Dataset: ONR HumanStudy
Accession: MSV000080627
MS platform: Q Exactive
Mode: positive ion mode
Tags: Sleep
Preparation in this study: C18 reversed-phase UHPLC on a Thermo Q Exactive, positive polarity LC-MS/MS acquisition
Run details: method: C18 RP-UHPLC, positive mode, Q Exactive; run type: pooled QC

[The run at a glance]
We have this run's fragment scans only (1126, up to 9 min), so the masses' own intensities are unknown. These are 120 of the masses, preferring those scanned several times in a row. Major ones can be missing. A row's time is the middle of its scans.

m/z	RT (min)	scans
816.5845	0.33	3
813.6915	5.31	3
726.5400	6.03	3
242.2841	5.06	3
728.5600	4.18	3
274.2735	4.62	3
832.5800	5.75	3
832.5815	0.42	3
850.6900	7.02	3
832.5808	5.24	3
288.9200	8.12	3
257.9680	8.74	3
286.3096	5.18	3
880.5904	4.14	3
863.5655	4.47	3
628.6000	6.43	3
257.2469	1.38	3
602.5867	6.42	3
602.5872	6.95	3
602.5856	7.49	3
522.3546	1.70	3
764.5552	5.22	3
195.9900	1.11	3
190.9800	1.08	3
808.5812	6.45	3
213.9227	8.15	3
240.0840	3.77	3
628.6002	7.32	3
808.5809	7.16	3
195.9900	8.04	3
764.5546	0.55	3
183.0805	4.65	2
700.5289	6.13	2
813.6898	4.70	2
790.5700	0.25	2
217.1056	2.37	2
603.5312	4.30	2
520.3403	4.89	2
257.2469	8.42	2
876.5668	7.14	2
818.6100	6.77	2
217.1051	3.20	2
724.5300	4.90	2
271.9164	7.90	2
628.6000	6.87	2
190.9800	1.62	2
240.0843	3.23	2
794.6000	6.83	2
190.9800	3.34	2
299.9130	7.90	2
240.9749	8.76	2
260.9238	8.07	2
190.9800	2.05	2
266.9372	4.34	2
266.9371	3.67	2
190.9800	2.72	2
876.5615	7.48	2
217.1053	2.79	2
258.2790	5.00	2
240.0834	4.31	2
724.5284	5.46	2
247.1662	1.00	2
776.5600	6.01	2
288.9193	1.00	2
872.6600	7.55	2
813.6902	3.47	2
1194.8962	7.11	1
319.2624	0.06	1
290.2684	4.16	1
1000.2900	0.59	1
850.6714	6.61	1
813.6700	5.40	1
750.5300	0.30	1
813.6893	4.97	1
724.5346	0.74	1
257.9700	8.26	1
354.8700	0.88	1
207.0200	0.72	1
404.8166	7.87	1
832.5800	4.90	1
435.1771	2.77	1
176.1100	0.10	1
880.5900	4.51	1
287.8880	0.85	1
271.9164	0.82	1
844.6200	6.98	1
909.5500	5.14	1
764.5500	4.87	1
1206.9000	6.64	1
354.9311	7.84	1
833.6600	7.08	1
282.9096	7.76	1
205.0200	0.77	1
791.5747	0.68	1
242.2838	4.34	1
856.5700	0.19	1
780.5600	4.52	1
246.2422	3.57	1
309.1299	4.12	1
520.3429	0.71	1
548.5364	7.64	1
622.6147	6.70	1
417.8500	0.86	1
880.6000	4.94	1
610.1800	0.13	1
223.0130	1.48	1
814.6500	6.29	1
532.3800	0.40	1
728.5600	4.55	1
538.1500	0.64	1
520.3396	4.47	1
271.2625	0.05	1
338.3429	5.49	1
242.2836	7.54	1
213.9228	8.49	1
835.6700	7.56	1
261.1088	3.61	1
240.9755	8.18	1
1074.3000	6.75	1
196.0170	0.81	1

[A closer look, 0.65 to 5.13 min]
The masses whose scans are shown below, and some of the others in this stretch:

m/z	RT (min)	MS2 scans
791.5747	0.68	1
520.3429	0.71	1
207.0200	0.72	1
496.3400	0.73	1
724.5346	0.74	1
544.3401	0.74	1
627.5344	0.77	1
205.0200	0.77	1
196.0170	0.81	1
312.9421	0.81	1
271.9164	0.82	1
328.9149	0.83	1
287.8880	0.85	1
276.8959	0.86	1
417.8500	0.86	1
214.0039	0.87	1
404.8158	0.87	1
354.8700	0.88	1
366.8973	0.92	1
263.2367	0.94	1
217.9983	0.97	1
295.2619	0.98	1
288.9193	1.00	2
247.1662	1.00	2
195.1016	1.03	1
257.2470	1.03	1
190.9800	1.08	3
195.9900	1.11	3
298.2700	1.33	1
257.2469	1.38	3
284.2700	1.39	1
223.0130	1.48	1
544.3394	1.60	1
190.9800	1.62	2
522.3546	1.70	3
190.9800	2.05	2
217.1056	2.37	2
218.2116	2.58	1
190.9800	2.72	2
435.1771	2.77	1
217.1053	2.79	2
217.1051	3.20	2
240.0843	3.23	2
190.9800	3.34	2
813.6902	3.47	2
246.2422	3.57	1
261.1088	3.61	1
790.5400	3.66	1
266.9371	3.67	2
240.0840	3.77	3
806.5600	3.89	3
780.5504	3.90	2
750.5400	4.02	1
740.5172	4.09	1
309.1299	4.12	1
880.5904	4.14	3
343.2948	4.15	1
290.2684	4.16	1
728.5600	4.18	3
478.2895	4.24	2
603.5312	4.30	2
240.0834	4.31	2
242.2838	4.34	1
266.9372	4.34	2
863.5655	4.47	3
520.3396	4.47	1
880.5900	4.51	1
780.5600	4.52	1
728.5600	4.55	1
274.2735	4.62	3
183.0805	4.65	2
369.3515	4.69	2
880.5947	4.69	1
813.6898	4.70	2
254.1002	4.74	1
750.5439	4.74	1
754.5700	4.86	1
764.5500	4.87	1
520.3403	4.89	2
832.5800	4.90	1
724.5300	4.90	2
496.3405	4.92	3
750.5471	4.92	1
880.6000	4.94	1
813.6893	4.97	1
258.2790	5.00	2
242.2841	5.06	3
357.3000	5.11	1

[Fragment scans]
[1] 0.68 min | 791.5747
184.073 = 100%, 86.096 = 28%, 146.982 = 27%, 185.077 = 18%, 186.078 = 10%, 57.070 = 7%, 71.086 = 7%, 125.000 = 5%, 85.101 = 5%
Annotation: Best ion formula, uncertain: C45H80N2O7P+. This ion alone may not settle the call. Confidence 0.64.
Peak formulas, by exact mass:
184.073 C5H15NO4P+
125.000 C2H6O4P+
86.096 C5H12N+
85.101 C6H13+
71.086 C5H11+
57.070 C4H9+

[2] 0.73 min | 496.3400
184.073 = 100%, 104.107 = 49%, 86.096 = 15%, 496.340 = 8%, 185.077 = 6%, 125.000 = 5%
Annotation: LPC 16:0, C24H50NO7P, [M+H]+; lysophosphatidylcholine by its class-specific fragments.
Peak formulas, by exact mass:
496.340 precursor
184.073 C5H15NO4P+
125.000 C2H6O4P+
104.107 C5H14NO+
86.096 C5H12N+

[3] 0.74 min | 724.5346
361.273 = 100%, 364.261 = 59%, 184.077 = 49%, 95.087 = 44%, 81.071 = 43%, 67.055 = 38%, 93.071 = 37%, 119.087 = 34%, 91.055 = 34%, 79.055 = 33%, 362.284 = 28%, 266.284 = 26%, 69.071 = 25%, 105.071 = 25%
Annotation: Small ions: 81.071 C6H9+, 69.071 C5H9+, 67.055 C5H7+. No confident formula. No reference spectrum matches.

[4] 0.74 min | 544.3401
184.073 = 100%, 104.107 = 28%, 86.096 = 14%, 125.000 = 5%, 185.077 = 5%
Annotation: LPC 20:4, C28H50NO7P, [M+H]+; lysophosphatidylcholine by its class-specific fragments. Double-bond position and branching are not determined.
Peak formulas, by exact mass:
184.073 C5H15NO4P+
125.000 C2H6O4P+
104.107 C5H14NO+
86.096 C5H12N+

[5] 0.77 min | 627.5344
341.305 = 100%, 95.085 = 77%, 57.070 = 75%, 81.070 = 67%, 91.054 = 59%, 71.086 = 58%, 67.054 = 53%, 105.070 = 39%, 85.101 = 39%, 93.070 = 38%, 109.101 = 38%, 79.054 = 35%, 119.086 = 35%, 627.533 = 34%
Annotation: Best ion formula, uncertain: C41H71O4+. Confidence 0.51.
Peak formulas, by exact mass:
627.533 precursor
341.305 C21H41O3+
119.086 C9H11+
109.101 C8H13+
105.070 C8H9+
95.085 C7H11+
93.070 C7H9+
91.054 C7H7+
85.101 C6H13+
81.070 C6H9+
79.054 C6H7+
71.086 C5H11+
67.054 C5H7+
57.070 C4H9+

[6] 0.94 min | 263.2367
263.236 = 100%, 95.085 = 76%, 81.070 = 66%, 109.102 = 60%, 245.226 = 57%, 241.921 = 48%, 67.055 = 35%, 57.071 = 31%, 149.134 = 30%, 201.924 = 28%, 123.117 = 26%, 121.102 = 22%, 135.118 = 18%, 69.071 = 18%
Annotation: Ion formula C18H31O+; adduct and structure open. Confidence 1.00.
Peak formulas, by exact mass:
263.236 precursor
245.226 C18H29+ (loss of H2O)
123.117 C9H15+ (loss of C9H16O)
121.102 C9H13+ (loss of C9H18O)
95.085 C7H11+ (loss of C11H20O)
81.070 C6H9+ (loss of C12H22O)
69.071 C5H9+ (loss of C13H22O)
67.055 C5H7+ (loss of C13H24O)
57.071 C4H9+

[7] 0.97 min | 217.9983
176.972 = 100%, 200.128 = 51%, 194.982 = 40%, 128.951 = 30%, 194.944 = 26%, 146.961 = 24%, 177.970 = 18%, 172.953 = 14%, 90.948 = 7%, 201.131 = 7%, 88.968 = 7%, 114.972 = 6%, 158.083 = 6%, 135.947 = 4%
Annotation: Reads as inorganic or metal-containing ion. Confidence 0.80.

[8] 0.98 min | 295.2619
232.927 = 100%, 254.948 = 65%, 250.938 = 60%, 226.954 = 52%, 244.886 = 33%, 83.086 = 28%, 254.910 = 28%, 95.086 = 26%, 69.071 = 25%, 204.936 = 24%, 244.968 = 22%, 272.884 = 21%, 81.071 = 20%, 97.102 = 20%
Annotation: Small ions: 95.086 C7H11+, 83.086 C6H11+, 81.071 C6H9+, 69.071 C5H9+. No confident formula. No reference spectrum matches.

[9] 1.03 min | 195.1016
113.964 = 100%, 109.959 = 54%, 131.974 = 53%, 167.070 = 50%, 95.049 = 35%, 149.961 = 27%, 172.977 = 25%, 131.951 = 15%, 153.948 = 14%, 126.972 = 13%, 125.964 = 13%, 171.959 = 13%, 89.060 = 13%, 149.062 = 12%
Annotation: C11H15O3+; most likely C11H14O3 as [M+H]+. No structure assigned. Much of the strong signal is not assigned to this ion.

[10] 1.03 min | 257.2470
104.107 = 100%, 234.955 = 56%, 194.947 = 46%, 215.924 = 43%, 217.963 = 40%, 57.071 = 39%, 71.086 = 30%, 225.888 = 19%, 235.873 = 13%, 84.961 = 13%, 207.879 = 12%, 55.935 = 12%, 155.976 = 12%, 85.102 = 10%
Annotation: C16H33O2+; most likely C16H32O2 as [M+H]+. No structure assigned. Much of the strong signal is not assigned to this ion.

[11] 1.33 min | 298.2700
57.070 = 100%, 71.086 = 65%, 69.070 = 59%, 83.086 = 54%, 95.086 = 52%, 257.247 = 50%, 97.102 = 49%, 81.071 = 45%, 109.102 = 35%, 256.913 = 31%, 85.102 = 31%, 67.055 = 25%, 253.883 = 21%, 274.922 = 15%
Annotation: Small ions: 97.102 C7H13+, 95.086 C7H11+, 85.102 C6H13+, 83.086 C6H11+, 81.071 C6H9+, 71.086 C5H11+, 69.070 C5H9+, 67.055 C5H7+, 57.070 C4H9+. No confident formula. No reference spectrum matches.

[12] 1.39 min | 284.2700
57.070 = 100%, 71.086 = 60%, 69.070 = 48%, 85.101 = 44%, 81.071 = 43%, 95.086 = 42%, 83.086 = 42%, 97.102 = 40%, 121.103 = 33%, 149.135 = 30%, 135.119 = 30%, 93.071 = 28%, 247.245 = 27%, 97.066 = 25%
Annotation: Small ions: 97.102 C7H13+, 97.066 C6H9O+, 95.086 C7H11+, 85.101 C6H13+, 83.086 C6H11+, 81.071 C6H9+, 71.086 C5H11+, 69.070 C5H9+, 57.070 C4H9+. Formula candidates: C16H34N3O+, score 0.20. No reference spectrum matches.

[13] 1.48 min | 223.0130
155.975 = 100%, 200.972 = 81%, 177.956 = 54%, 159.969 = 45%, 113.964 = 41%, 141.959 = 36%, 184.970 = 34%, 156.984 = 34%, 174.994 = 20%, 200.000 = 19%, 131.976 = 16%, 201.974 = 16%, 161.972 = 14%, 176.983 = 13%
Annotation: Reads as inorganic or metal-containing ion. Confidence 0.80.

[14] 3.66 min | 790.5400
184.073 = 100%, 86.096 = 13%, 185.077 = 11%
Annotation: Ion formula C45H77NO8P+; adduct and structure open. Confidence 1.00. Likely class: Glycerophospholipids.
Peak formulas, by exact mass:
184.073 C5H15NO4P+
86.096 C5H12N+

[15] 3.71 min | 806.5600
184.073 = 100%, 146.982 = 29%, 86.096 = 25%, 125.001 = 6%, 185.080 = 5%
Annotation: Best ion formula, uncertain: C44H82NNaO8P+. Confidence 0.60. Likely class: Glycerophospholipids.
Peak formulas, by exact mass:
146.982 C2H5NaO4P+
86.096 C5H12N+

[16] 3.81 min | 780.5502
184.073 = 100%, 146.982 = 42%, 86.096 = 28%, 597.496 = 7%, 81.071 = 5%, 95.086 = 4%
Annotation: Probably PC 36:5, C44H78NO8P, as [M+H]+. Confidence 0.80.
Peak formulas, by exact mass:
184.073 C5H15NO4P+
95.086 C7H11+
86.096 C5H12N+
81.071 C6H9+

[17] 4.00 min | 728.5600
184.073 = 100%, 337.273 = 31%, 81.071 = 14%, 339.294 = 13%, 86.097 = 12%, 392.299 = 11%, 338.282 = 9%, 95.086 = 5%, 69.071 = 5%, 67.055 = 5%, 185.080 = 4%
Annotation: Best ion formula, uncertain: C41H79NO7P+. Confidence 0.84.
Peak formulas, by exact mass:
339.294 C24H37N+•
337.273 C21H37O3+
184.073 C5H15NO4P+
95.086 C7H11+
86.097 C5H12N+
81.071 C6H9+
69.071 C5H9+
67.055 C5H7+

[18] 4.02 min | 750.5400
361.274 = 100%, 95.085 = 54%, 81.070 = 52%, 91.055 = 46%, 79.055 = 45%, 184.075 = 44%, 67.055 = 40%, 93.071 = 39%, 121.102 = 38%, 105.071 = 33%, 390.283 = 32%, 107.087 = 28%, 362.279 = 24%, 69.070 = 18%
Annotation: A weak lead: PE O-36:3, C41H78NO7P, [M+Na]+. This ion alone may not settle the call. Confidence 0.51.
Peak formulas, by exact mass:
361.274 C23H37O3+
184.075 C12H10NO+
95.085 C7H11+
93.071 C7H9+
91.055 C7H7+
81.070 C6H9+
79.055 C6H7+
69.070 C5H9+
67.055 C5H7+

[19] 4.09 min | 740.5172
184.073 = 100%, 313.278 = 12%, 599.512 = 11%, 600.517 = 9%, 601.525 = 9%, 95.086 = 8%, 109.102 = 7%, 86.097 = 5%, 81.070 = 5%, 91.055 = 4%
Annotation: Small ions: 109.102 C8H13+, 95.086 C7H11+, 86.097 C5H12N+. No confident formula. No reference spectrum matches.

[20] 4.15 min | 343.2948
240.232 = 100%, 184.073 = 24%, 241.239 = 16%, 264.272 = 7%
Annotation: Ion formula C19H39N2O3+; adduct and structure open. Confidence 1.00. Likely class: Carboxylic acids and derivatives.
Peak formulas, by exact mass:
240.232 C15H30NO+ (loss of C4H9NO2)

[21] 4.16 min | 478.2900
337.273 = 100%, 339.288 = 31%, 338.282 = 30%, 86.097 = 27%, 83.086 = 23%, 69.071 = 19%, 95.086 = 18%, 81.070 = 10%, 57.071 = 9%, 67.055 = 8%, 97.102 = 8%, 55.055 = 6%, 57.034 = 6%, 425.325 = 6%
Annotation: LPE 18:2, C23H44NO7P, [M+H]+; lysophosphatidylethanolamine by its class-specific fragments. Double-bond position and branching are not determined.
Peak formulas, by exact mass:
339.288 C21H39O3+ (loss of C2H6NO4P)
338.282 C17H41NO3P+ (loss of C6H4O4)
337.273 C21H37O3+ (loss of C2H8NO4P)
97.102 C7H13+
95.086 C7H11+
83.086 C6H11+
81.070 C6H9+
69.071 C5H9+
67.055 C5H7+
57.071 C4H9+
57.034 C3H5O+
55.055 C4H7+

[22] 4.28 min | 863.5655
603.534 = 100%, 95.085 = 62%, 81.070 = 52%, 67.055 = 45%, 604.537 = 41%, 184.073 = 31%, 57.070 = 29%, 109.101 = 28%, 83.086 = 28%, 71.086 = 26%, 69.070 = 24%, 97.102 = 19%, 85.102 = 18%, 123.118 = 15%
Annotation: Small ions: 109.101 C8H13+, 97.102 C7H13+, 95.085 C7H11+, 85.102 C6H13+, 83.086 C6H11+, 81.070 C6H9+, 71.086 C5H11+, 69.070 C5H9+, 67.055 C5H7+, 57.070 C4H9+. No confident formula. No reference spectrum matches.

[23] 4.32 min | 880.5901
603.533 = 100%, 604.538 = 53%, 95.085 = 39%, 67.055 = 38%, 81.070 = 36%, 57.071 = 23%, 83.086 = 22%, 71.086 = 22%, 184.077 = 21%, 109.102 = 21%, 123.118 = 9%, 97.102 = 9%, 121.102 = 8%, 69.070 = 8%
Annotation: Ion formula C45H87NO13P+; adduct and structure open. Confidence 0.98. Likely class: Glycerophospholipids.
Peak formulas, by exact mass:
603.533 C39H71O4+
184.077 C12H10NO+
123.118 C9H15+
97.102 C7H13+
95.085 C7H11+
83.086 C6H11+
81.070 C6H9+
71.086 C5H11+
69.070 C5H9+
67.055 C5H7+
57.071 C4H9+

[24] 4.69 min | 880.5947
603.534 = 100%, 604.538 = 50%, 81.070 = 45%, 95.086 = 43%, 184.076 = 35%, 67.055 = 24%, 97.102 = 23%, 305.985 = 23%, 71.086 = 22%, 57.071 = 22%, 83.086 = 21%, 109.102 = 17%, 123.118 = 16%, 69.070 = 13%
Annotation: Ion formula C45H87NO13P+; adduct and structure open. Confidence 0.98. Likely class: Glycerophospholipids.
Peak formulas, by exact mass:
603.534 C39H71O4+
305.985 C5H9NO12P+
184.076 C12H10NO+
123.118 C9H15+
109.102 C8H13+
97.102 C7H13+
95.086 C7H11+
83.086 C6H11+
81.070 C6H9+
71.086 C5H11+
69.070 C5H9+
67.055 C5H7+
57.071 C4H9+

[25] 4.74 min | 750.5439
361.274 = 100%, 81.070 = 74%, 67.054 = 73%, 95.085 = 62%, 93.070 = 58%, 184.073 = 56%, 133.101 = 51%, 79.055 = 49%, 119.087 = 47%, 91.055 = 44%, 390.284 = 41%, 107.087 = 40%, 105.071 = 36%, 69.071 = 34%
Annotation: Ion formula C43H77NO7P+; adduct and structure open. Confidence 0.96. Likely class: Glycerophospholipids.
Peak formulas, by exact mass:
361.274 C23H37O3+
184.073 C5H15NO4P+
133.101 C10H13+
95.085 C7H11+
93.070 C7H9+
91.055 C7H7+
81.070 C6H9+
79.055 C6H7+
69.071 C5H9+
67.054 C5H7+

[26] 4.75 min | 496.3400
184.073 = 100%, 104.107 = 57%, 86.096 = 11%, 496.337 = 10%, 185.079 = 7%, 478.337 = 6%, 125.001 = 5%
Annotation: [M+H]+ of LPC 16:0, C24H50NO7P (rule-based lipid annotation).
Peak formulas, by exact mass:
496.337 precursor
184.073 C5H15NO4P+
125.001 C2H6O4P+
104.107 C5H14NO+
86.096 C5H12N+

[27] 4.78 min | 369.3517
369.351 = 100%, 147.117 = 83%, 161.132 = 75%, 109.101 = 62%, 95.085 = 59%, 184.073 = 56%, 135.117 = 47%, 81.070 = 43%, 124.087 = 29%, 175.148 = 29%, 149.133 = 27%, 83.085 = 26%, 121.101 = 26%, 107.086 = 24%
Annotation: The ion is best explained as C27H45+.
Peak formulas, by exact mass:
369.351 precursor
175.148 C13H19+ (loss of C14H26)
161.132 C12H17+
149.133 C11H17+
147.117 C11H15+
135.117 C10H15+
121.101 C9H13+
109.101 C8H13+
107.086 C8H11+
95.085 C7H11+
83.085 C6H11+
81.070 C6H9+

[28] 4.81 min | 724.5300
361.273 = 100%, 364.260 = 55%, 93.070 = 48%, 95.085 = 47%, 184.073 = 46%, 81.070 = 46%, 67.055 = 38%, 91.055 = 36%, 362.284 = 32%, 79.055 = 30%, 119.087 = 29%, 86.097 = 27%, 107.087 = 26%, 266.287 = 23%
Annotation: Ion formula C41H75NO7P+; adduct and structure open. Confidence 0.94. Likely class: Glycerophospholipids.
Peak formulas, by exact mass:
364.260 C18H39NO4P+
361.273 C23H37O3+
184.073 C5H15NO4P+
107.087 C8H11+
95.085 C7H11+
93.070 C7H9+
91.055 C7H7+
86.097 C5H12N+
81.070 C6H9+
79.055 C6H7+
67.055 C5H7+

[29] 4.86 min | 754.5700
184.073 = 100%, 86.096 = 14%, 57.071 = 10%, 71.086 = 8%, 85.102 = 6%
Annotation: Small ions: 86.096 C5H12N+, 85.102 C6H13+, 71.086 C5H11+, 57.071 C4H9+. No confident formula. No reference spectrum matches.

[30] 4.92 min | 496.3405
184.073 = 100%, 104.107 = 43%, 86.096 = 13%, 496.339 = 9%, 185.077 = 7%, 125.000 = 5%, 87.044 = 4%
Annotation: Lipid: LPC 16:0 (C24H50NO7P, [M+H]+).
Peak formulas, by exact mass:
496.339 precursor
184.073 C5H15NO4P+
125.000 C2H6O4P+
104.107 C5H14NO+
87.044 C4H7O2+
86.096 C5H12N+

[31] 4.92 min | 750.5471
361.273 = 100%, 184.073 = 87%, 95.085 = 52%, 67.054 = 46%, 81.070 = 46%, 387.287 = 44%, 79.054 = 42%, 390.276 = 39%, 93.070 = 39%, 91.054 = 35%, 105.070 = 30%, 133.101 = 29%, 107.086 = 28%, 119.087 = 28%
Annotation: Ion formula C43H77NO7P+; adduct and structure open. Confidence 1.00. Likely class: Glycerophospholipids.
Peak formulas, by exact mass:
390.276 C20H41NO4P+
387.287 C25H39O3+
361.273 C23H37O3+
184.073 C5H15NO4P+
133.101 C10H13+
107.086 C8H11+
105.070 C8H9+
95.085 C7H11+
93.070 C7H9+
91.054 C7H7+
81.070 C6H9+
79.054 C6H7+
67.054 C5H7+

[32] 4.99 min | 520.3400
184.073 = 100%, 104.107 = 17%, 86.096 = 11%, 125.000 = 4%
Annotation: lysophosphatidylcholine; LPC 18:2; C26H50NO7P; [M+H]+.
Peak formulas, by exact mass:
184.073 C5H15NO4P+
125.000 C2H6O4P+
104.107 C5H14NO+
86.096 C5H12N+

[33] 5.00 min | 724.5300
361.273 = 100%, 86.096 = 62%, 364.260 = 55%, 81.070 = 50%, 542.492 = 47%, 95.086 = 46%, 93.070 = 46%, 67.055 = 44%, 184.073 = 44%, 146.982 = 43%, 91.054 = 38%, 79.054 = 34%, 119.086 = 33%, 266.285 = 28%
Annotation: Ion formula C41H75NO7P+; adduct and structure open. Confidence 0.98. Likely class: Glycerophospholipids.
Peak formulas, by exact mass:
542.492 C36H64NO2+ (loss of C5H11O5P)
364.260 C18H39NO4P+
361.273 C23H37O3+
266.285 C18H36N+
184.073 C5H15NO4P+
119.086 C9H11+
95.086 C7H11+
93.070 C7H9+
91.054 C7H7+
86.096 C5H12N+
81.070 C6H9+
79.054 C6H7+
67.055 C5H7+

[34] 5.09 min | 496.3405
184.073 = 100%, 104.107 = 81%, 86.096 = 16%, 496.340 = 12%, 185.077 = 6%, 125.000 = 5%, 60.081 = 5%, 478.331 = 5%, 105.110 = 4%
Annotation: LPC 16:0, C24H50NO7P, [M+H]+; lysophosphatidylcholine by its class-specific fragments. The spectrum gives chain length, not branching or attachment site.
Peak formulas, by exact mass:
496.340 precursor
478.331 C24H49NO6P+ (loss of H2O)
184.073 C5H15NO4P+
125.000 C2H6O4P+
104.107 C5H14NO+
86.096 C5H12N+
60.081 C3H10N+

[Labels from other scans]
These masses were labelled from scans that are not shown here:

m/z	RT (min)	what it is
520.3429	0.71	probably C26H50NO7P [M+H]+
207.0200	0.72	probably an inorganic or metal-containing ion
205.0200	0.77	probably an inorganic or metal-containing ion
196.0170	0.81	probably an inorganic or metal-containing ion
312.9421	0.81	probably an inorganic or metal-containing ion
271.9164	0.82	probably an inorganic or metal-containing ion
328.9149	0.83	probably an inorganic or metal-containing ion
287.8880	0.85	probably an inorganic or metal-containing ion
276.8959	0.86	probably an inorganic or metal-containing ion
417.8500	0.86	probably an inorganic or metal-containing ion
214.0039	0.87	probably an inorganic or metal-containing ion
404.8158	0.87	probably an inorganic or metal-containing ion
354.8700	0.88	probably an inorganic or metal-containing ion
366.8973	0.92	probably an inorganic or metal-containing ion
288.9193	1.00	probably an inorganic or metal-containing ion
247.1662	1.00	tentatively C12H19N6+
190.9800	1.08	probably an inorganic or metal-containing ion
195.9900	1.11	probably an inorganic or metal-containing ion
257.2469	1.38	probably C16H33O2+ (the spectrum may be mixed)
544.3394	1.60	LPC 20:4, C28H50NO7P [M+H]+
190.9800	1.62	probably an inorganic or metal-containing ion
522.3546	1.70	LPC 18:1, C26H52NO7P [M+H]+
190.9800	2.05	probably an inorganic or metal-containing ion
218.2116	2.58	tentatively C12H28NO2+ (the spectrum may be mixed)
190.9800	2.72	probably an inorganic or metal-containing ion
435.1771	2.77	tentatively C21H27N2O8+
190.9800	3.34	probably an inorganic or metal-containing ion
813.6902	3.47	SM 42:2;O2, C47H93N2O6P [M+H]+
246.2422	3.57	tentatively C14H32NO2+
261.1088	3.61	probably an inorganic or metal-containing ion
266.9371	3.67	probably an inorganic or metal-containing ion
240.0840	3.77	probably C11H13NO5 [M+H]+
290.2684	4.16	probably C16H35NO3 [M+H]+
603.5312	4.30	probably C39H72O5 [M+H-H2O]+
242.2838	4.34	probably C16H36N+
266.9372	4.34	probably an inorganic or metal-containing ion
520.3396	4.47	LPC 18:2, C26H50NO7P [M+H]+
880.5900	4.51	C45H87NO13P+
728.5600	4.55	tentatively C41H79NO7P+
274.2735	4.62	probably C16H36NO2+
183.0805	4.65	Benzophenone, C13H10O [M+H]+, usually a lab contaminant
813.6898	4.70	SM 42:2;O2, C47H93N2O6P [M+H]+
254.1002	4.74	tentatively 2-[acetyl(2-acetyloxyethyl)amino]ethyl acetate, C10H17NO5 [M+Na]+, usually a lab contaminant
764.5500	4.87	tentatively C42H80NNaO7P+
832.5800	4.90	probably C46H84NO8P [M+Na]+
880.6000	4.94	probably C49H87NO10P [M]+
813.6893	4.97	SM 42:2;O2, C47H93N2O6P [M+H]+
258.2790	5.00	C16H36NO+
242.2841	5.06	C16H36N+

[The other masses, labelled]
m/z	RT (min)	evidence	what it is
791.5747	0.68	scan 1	tentatively C45H80N2O7P+
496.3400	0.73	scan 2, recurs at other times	LPC 16:0, C24H50NO7P [M+H]+ (perhaps background, or a peak's tail)
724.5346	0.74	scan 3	unlabelled
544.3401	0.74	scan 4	LPC 20:4, C28H50NO7P [M+H]+
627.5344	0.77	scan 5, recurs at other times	tentatively C41H71O4+ (perhaps background, or a peak's tail)
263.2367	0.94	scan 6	C18H31O+
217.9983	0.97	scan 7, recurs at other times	probably an inorganic or metal-containing ion (perhaps background, or a peak's tail)
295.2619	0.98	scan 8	unlabelled
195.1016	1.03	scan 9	probably C11H14O3 [M+H]+ (the spectrum may be mixed)
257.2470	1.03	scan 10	probably C16H32O2 [M+H]+ (the spectrum may be mixed)
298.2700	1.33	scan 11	unlabelled
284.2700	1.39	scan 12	unlabelled
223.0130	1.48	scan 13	probably an inorganic or metal-containing ion
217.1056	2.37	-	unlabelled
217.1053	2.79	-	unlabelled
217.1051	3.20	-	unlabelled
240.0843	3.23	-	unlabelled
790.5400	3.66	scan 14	C45H77NO8P+
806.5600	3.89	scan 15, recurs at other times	tentatively C44H82NNaO8P+ (perhaps background, or a peak's tail)
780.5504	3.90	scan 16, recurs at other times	likely PC 36:5, C44H78NO8P [M+H]+ (perhaps background, or a peak's tail)
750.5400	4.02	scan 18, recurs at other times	tentatively PE O-36:3, C41H78NO7P [M+Na]+ (perhaps background, or a peak's tail)
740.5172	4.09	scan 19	unlabelled
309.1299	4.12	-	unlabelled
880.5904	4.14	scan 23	C45H87NO13P+
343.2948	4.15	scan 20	C19H39N2O3+
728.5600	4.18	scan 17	tentatively C41H79NO7P+
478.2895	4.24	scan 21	LPE 18:2, C23H44NO7P [M+H]+
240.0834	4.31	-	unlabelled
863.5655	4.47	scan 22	unlabelled
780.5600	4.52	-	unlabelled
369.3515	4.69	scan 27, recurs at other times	C27H45+ (perhaps background, or a peak's tail)
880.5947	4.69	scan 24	C45H87NO13P+
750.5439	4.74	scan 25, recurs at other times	C43H77NO7P+ (perhaps background, or a peak's tail)
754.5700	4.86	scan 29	unlabelled
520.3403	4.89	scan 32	LPC 18:2, C26H50NO7P [M+H]+
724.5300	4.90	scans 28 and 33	C41H75NO7P+
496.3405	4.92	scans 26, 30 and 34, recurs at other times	LPC 16:0, C24H50NO7P [M+H]+ (perhaps background, or a peak's tail)
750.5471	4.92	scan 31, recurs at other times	C43H77NO7P+ (perhaps background, or a peak's tail)
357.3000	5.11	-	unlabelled